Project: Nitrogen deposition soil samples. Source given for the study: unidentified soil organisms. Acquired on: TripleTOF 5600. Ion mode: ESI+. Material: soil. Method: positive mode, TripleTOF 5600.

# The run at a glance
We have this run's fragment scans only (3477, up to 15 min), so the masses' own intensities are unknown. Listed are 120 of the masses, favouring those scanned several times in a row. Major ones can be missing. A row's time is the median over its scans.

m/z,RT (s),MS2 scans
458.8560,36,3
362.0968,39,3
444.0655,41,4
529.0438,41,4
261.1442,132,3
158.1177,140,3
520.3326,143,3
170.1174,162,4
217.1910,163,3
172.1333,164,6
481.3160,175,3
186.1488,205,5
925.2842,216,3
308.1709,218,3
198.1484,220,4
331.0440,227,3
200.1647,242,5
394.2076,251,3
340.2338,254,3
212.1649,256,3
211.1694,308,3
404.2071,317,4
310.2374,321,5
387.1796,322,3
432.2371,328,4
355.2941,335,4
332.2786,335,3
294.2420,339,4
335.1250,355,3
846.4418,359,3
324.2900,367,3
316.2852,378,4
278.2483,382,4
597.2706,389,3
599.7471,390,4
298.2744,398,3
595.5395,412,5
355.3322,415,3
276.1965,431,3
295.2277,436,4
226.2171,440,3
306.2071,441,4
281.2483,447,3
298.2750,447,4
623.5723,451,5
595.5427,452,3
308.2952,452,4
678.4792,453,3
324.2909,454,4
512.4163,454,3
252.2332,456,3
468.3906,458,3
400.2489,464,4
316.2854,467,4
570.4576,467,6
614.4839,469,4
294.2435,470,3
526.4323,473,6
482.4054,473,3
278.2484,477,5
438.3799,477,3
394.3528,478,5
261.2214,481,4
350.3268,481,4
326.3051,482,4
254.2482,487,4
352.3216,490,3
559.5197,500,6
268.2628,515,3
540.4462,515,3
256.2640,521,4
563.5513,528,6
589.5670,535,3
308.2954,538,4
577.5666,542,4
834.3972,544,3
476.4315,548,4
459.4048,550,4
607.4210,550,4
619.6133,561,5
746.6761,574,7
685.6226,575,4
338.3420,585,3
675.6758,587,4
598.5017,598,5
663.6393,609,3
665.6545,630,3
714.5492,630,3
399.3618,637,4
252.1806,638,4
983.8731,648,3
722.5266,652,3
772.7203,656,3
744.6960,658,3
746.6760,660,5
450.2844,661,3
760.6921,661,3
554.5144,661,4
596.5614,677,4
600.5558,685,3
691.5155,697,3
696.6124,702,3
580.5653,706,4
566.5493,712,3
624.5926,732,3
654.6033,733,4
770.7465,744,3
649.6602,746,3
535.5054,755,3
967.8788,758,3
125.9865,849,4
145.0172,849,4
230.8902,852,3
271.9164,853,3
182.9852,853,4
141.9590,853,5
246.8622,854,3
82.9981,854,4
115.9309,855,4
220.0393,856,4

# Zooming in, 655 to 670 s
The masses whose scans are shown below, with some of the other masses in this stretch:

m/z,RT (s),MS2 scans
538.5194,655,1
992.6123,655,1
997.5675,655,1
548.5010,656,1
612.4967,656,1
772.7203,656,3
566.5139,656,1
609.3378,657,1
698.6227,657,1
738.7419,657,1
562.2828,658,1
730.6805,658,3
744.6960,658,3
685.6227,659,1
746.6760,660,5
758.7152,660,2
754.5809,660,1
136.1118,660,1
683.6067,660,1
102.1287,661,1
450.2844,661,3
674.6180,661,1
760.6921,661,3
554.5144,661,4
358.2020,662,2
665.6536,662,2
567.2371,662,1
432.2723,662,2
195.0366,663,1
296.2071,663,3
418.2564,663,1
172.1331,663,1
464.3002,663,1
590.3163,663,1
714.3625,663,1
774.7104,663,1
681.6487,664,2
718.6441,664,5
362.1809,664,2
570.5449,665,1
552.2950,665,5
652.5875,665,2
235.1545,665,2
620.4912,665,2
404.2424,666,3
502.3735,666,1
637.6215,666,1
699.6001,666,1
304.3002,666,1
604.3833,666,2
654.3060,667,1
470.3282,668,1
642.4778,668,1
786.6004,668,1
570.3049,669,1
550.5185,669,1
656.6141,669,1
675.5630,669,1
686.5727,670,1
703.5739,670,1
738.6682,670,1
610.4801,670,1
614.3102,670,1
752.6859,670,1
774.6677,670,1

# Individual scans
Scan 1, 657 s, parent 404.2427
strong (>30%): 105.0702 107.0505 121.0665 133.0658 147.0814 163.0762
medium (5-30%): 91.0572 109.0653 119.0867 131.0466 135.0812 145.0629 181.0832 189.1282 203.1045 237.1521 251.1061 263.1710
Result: C23H34NO5+; most likely C23H33NO5 as [M+H]+. No structure assigned.

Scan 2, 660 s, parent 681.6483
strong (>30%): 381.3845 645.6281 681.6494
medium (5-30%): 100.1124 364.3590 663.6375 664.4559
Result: C42H85N2O4+; most likely C42H84N2O4 as [M+H]+. No structure assigned. Class: Fatty Acyls.

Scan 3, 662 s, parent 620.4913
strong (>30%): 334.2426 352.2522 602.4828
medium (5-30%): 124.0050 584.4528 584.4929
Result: Mass differences fit H2O to 602.4828. Ranked ion formulas (unconfirmed): C34H70NO6S+ 0.83. If right, neutral C34H69NO6S, [M+H]+.

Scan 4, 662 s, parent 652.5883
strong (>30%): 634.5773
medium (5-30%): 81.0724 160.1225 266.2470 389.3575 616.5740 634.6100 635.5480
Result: Mass differences fit H2O to 634.5773. Likely the lipid Cer 40:2;O4 (C40H77NO5, [M+H]+).

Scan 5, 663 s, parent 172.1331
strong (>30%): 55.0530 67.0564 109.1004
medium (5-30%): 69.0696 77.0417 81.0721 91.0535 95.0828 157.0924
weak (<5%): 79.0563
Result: Low-mass fragments fit 69.0696 C5H9+, 55.0530 C4H7+.

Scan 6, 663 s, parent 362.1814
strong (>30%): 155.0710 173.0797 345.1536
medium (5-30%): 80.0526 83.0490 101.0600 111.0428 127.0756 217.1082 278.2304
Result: C16H28NO8+; most likely C16H24O8 as [M+NH4]+. No structure assigned. Class: Carboxylic acids and derivatives.
Ranked candidates for C16H24O8 [M+NH4]+: 1,4,11,14-tetraoxacycloicosane-5,10,15,20-tetrone, O=C1CCCCC(=O)OCCOC(=O)CCCCC(=O)OCCO1, p=33%; 1,6,11,16-tetraoxacycloicosane-2,5,12,15-tetrone, O=C1CCC(=O)OCCCCOC(=O)CCC(=O)OCCCCO1, p=3%; not listed, p=64%

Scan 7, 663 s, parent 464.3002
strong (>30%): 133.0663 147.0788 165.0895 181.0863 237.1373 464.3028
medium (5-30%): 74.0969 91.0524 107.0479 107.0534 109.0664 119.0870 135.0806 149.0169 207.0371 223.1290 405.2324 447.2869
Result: Composition C26H42NO6+; not identified further.

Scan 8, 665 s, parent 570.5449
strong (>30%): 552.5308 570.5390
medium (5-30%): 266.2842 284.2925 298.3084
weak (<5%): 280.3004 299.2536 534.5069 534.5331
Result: C35H72NO4+; most likely C35H71NO4 as [M+H]+. No structure assigned.

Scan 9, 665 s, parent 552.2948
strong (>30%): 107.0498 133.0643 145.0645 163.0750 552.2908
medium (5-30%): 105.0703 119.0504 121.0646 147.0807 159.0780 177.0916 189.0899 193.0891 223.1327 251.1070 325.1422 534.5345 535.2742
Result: Best ion formula, uncertain: C32H42NO7+.

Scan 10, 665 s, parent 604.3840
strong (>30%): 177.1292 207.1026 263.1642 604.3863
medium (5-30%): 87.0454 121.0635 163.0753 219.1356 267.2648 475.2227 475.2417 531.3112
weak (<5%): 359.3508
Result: [M+NH4]+ of C34H50O8: Cc1cc(CCC(=O)OCCOCCOCCOC(=O)CCc2cc(C)c(O)c(C(C)(C)C)c2)cc(C(C)(C)C)c1O, or an isomer much like it.
Ranked candidates for C34H50O8 [M+NH4]+: Cc1cc(CCC(=O)OCCOCCOCCOC(=O)CCc2cc(C)c(O)c(C(C)(C)C)c2)cc(C(C)(C)C)c1O, p=41%; not listed, p=59%

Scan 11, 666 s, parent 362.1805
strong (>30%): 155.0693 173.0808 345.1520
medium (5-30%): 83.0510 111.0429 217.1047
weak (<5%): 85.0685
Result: C16H28NO8+; most likely C16H24O8 as [M+NH4]+. No structure assigned.
Ranked candidates for C16H24O8 [M+NH4]+: 1,4,11,14-tetraoxacycloicosane-5,10,15,20-tetrone, O=C1CCCCC(=O)OCCOC(=O)CCCCC(=O)OCCO1, p=33%; 1,6,11,16-tetraoxacycloicosane-2,5,12,15-tetrone, O=C1CCC(=O)OCCCCOC(=O)CCC(=O)OCCCCO1, p=3%; not listed, p=64%

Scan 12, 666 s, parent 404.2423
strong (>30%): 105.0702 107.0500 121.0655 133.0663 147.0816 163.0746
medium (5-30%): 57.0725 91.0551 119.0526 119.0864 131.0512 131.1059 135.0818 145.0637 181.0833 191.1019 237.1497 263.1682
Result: Composition C23H34NO5+; not identified further.

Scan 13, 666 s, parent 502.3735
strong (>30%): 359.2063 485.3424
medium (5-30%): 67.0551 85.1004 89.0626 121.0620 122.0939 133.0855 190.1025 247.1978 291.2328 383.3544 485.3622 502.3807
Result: Low-mass fragments fit 85.1004 C6H13+, 67.0551 C5H7+.

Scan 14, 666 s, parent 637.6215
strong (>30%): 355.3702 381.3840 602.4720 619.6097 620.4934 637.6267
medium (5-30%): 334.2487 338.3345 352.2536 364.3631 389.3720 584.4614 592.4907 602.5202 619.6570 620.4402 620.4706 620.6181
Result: Mass differences fit H2O to 619.6097. Composition C40H81N2O3+; not identified further. A better scan would help confirm this.

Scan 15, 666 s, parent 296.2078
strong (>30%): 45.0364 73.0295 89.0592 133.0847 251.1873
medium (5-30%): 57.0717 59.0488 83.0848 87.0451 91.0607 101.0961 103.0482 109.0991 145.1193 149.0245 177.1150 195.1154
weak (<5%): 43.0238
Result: C13H30NO6+; most likely C13H26O6 as [M+NH4]+. No structure assigned.
Ranked candidates for C13H26O6 [M+NH4]+: CCCCOCCOCCOCCOCCOC=O (in silico), p=22%; not listed, p=78%

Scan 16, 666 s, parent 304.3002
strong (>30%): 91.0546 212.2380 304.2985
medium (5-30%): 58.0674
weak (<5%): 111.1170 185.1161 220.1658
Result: [M]+ of C21H38N: Benzododecinium, CCCCCCCCCCCC[N+](C)(C)Cc1ccccc1, or an isomer much like it.
Ranked candidates for C21H38N [M]+: Benzododecinium, CCCCCCCCCCCC[N+](C)(C)Cc1ccccc1, p=48%; not listed, p=52%

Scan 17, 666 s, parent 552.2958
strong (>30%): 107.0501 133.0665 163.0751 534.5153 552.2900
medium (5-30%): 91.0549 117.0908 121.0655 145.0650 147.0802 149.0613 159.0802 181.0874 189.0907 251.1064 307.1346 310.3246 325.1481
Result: Best ion formula, uncertain: C32H42NO7+. A better scan would help confirm this.

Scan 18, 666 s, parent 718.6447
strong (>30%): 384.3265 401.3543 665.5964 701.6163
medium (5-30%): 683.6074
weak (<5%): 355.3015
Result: Mass differences fit NH3 to 701.6163, H2O + NH3 to 683.6074. C44H84N3O4+; most likely C44H80N2O4 as [M+NH4]+. No structure assigned.

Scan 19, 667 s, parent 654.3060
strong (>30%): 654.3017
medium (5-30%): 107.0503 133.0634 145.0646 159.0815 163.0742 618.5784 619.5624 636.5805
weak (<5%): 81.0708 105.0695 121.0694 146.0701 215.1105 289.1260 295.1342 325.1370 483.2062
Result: Best ion formula, uncertain: C39H44NO8+. A better scan would help confirm this.

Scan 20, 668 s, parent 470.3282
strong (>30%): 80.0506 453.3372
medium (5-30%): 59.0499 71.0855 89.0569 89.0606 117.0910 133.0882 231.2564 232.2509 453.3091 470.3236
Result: Low-mass fragments fit 89.0606 C4H9O2+, 80.0506 C5H6N+, 71.0855 C5H11+, 59.0499 C3H7O+.

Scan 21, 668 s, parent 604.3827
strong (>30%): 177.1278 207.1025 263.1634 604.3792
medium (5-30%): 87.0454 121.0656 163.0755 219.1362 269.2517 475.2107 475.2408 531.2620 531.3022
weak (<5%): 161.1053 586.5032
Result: [M+NH4]+ of C34H50O8: Cc1cc(CCC(=O)OCCOCCOCCOC(=O)CCc2cc(C)c(O)c(C(C)(C)C)c2)cc(C(C)(C)C)c1O, or an isomer much like it. Class: Benzene and substituted derivatives.
Ranked candidates for C34H50O8 [M+NH4]+: Cc1cc(CCC(=O)OCCOCCOCCOC(=O)CCc2cc(C)c(O)c(C(C)(C)C)c2)cc(C(C)(C)C)c1O, p=41%; not listed, p=59%

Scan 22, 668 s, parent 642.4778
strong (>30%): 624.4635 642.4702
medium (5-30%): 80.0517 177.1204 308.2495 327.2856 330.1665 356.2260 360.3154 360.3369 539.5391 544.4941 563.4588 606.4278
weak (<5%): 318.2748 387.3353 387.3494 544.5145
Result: Mass differences fit H2O to 624.4635. C34H69NNaO6S+; most likely C34H69NO6S as [M+Na]+. No structure assigned. Another ion of the same compound would help confirm this.

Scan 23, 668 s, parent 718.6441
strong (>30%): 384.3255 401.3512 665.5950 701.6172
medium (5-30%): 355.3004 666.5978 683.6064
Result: Mass differences fit NH3 to 701.6172, H2O + NH3 to 683.6064. C44H84N3O4+; most likely C44H80N2O4 as [M+NH4]+. No structure assigned.

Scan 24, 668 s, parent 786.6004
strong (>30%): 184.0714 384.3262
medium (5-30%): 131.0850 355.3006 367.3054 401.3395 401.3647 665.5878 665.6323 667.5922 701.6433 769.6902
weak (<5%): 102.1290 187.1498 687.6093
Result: phosphatidylcholine; PC 36:2; C44H84NO8P; [M+H]+.

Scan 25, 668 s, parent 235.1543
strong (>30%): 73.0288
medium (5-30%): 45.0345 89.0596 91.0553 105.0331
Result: C11H23O5+; most likely C11H22O5 as [M+H]+. No structure assigned.
Ranked candidates for C11H22O5 [M+H]+: 2-[2-(2-butoxyethoxy)ethoxy]ethyl formate, CCCCOCCOCCOCCOC=O, p=23%; not listed, p=77%

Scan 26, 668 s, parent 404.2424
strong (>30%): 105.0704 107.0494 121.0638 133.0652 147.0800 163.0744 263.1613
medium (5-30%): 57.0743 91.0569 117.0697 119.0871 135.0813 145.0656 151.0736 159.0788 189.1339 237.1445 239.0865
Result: Composition C23H34NO5+; not identified further.

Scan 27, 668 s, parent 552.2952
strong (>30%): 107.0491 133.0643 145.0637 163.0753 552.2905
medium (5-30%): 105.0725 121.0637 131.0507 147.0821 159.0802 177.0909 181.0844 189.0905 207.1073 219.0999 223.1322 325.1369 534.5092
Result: Best ion formula, uncertain: C32H42NO7+.

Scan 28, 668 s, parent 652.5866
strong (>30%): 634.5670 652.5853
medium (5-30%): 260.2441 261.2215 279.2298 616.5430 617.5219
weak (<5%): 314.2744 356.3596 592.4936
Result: Best ion formula, uncertain: C40H78NO5+. A better scan would help confirm this.

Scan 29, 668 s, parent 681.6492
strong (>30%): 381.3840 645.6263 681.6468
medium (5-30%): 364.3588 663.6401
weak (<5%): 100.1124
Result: Composition C42H85N2O4+; not identified further.

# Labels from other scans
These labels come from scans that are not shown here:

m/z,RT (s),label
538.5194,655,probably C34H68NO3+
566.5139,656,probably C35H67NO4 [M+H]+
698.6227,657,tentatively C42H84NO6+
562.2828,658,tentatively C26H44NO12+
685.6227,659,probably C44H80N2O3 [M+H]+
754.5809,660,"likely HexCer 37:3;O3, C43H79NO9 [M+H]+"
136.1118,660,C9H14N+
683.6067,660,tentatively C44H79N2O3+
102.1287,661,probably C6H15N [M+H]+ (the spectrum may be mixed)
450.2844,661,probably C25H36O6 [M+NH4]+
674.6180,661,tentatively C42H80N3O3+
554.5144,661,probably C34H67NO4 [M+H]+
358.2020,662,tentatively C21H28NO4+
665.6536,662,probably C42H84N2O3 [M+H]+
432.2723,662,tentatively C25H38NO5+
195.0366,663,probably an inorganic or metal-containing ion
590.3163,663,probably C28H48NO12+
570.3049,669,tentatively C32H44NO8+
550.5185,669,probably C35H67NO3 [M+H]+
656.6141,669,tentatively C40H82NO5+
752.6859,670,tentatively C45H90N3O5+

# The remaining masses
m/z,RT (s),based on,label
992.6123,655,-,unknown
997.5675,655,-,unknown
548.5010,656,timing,probably [M+H-H2O]+ of the molecule that gives 566.5139 (C35H67NO4)
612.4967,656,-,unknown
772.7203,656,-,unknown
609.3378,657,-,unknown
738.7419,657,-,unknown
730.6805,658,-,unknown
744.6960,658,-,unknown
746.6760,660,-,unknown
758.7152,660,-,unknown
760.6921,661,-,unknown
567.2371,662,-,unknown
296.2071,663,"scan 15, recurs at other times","probably C13H26O6 [M+NH4]+ (perhaps background, or a peak's tail)"
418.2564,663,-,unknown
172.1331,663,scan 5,unknown
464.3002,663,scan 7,C26H42NO6+
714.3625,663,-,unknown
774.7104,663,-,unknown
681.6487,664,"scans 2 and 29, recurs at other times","probably C42H84N2O4 [M+H]+ (perhaps background, or a peak's tail)"
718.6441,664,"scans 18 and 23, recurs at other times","probably C44H80N2O4 [M+NH4]+ (perhaps background, or a peak's tail)"
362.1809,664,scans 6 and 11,probably C16H24O8 [M+NH4]+
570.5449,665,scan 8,probably C35H71NO4 [M+H]+
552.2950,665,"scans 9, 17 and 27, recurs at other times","tentatively C32H42NO7+ (perhaps background, or a peak's tail)"
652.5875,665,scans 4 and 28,"likely Cer 40:2;O4, C40H77NO5 [M+H]+"
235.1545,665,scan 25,probably C11H22O5 [M+H]+
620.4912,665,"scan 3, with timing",probably [M+H]+ of the molecule that gives 642.4778 (C34H69NO6S)
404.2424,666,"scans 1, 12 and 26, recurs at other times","probably C23H33NO5 [M+H]+ (perhaps background, or a peak's tail)"
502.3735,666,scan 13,unknown
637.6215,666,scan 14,probably C40H81N2O3+
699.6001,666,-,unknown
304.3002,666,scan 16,"Benzododecinium or an isomer, C21H38N [M]+, usually a lab contaminant"
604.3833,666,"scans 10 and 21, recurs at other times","Cc1cc(CCC(=O)OCCOCCOCCOC(=O)CCc2cc(C)c(O)c(C(C)(C)C)c2)cc(C(C)(C)C)c1O or an isomer, C34H50O8 [M+NH4]+, usually a lab contaminant (perhaps background, or a peak's tail)"
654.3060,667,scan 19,tentatively C39H44NO8+
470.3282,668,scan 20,unknown
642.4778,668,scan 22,probably C34H69NO6S [M+Na]+
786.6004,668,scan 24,"PC 36:2, C44H84NO8P [M+H]+"
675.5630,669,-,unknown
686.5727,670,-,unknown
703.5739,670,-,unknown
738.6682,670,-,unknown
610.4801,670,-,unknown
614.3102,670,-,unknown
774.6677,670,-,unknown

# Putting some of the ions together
- At 656 s, 2 masses probably come from one molecule, C35H67NO4: 566.5139 [M+H]+ and 548.5010 [M+H-H2O]+.
- At 668 s, 2 masses probably come from one molecule, C34H69NO6S: 642.4778 [M+Na]+ and 620.4912 [M+H]+.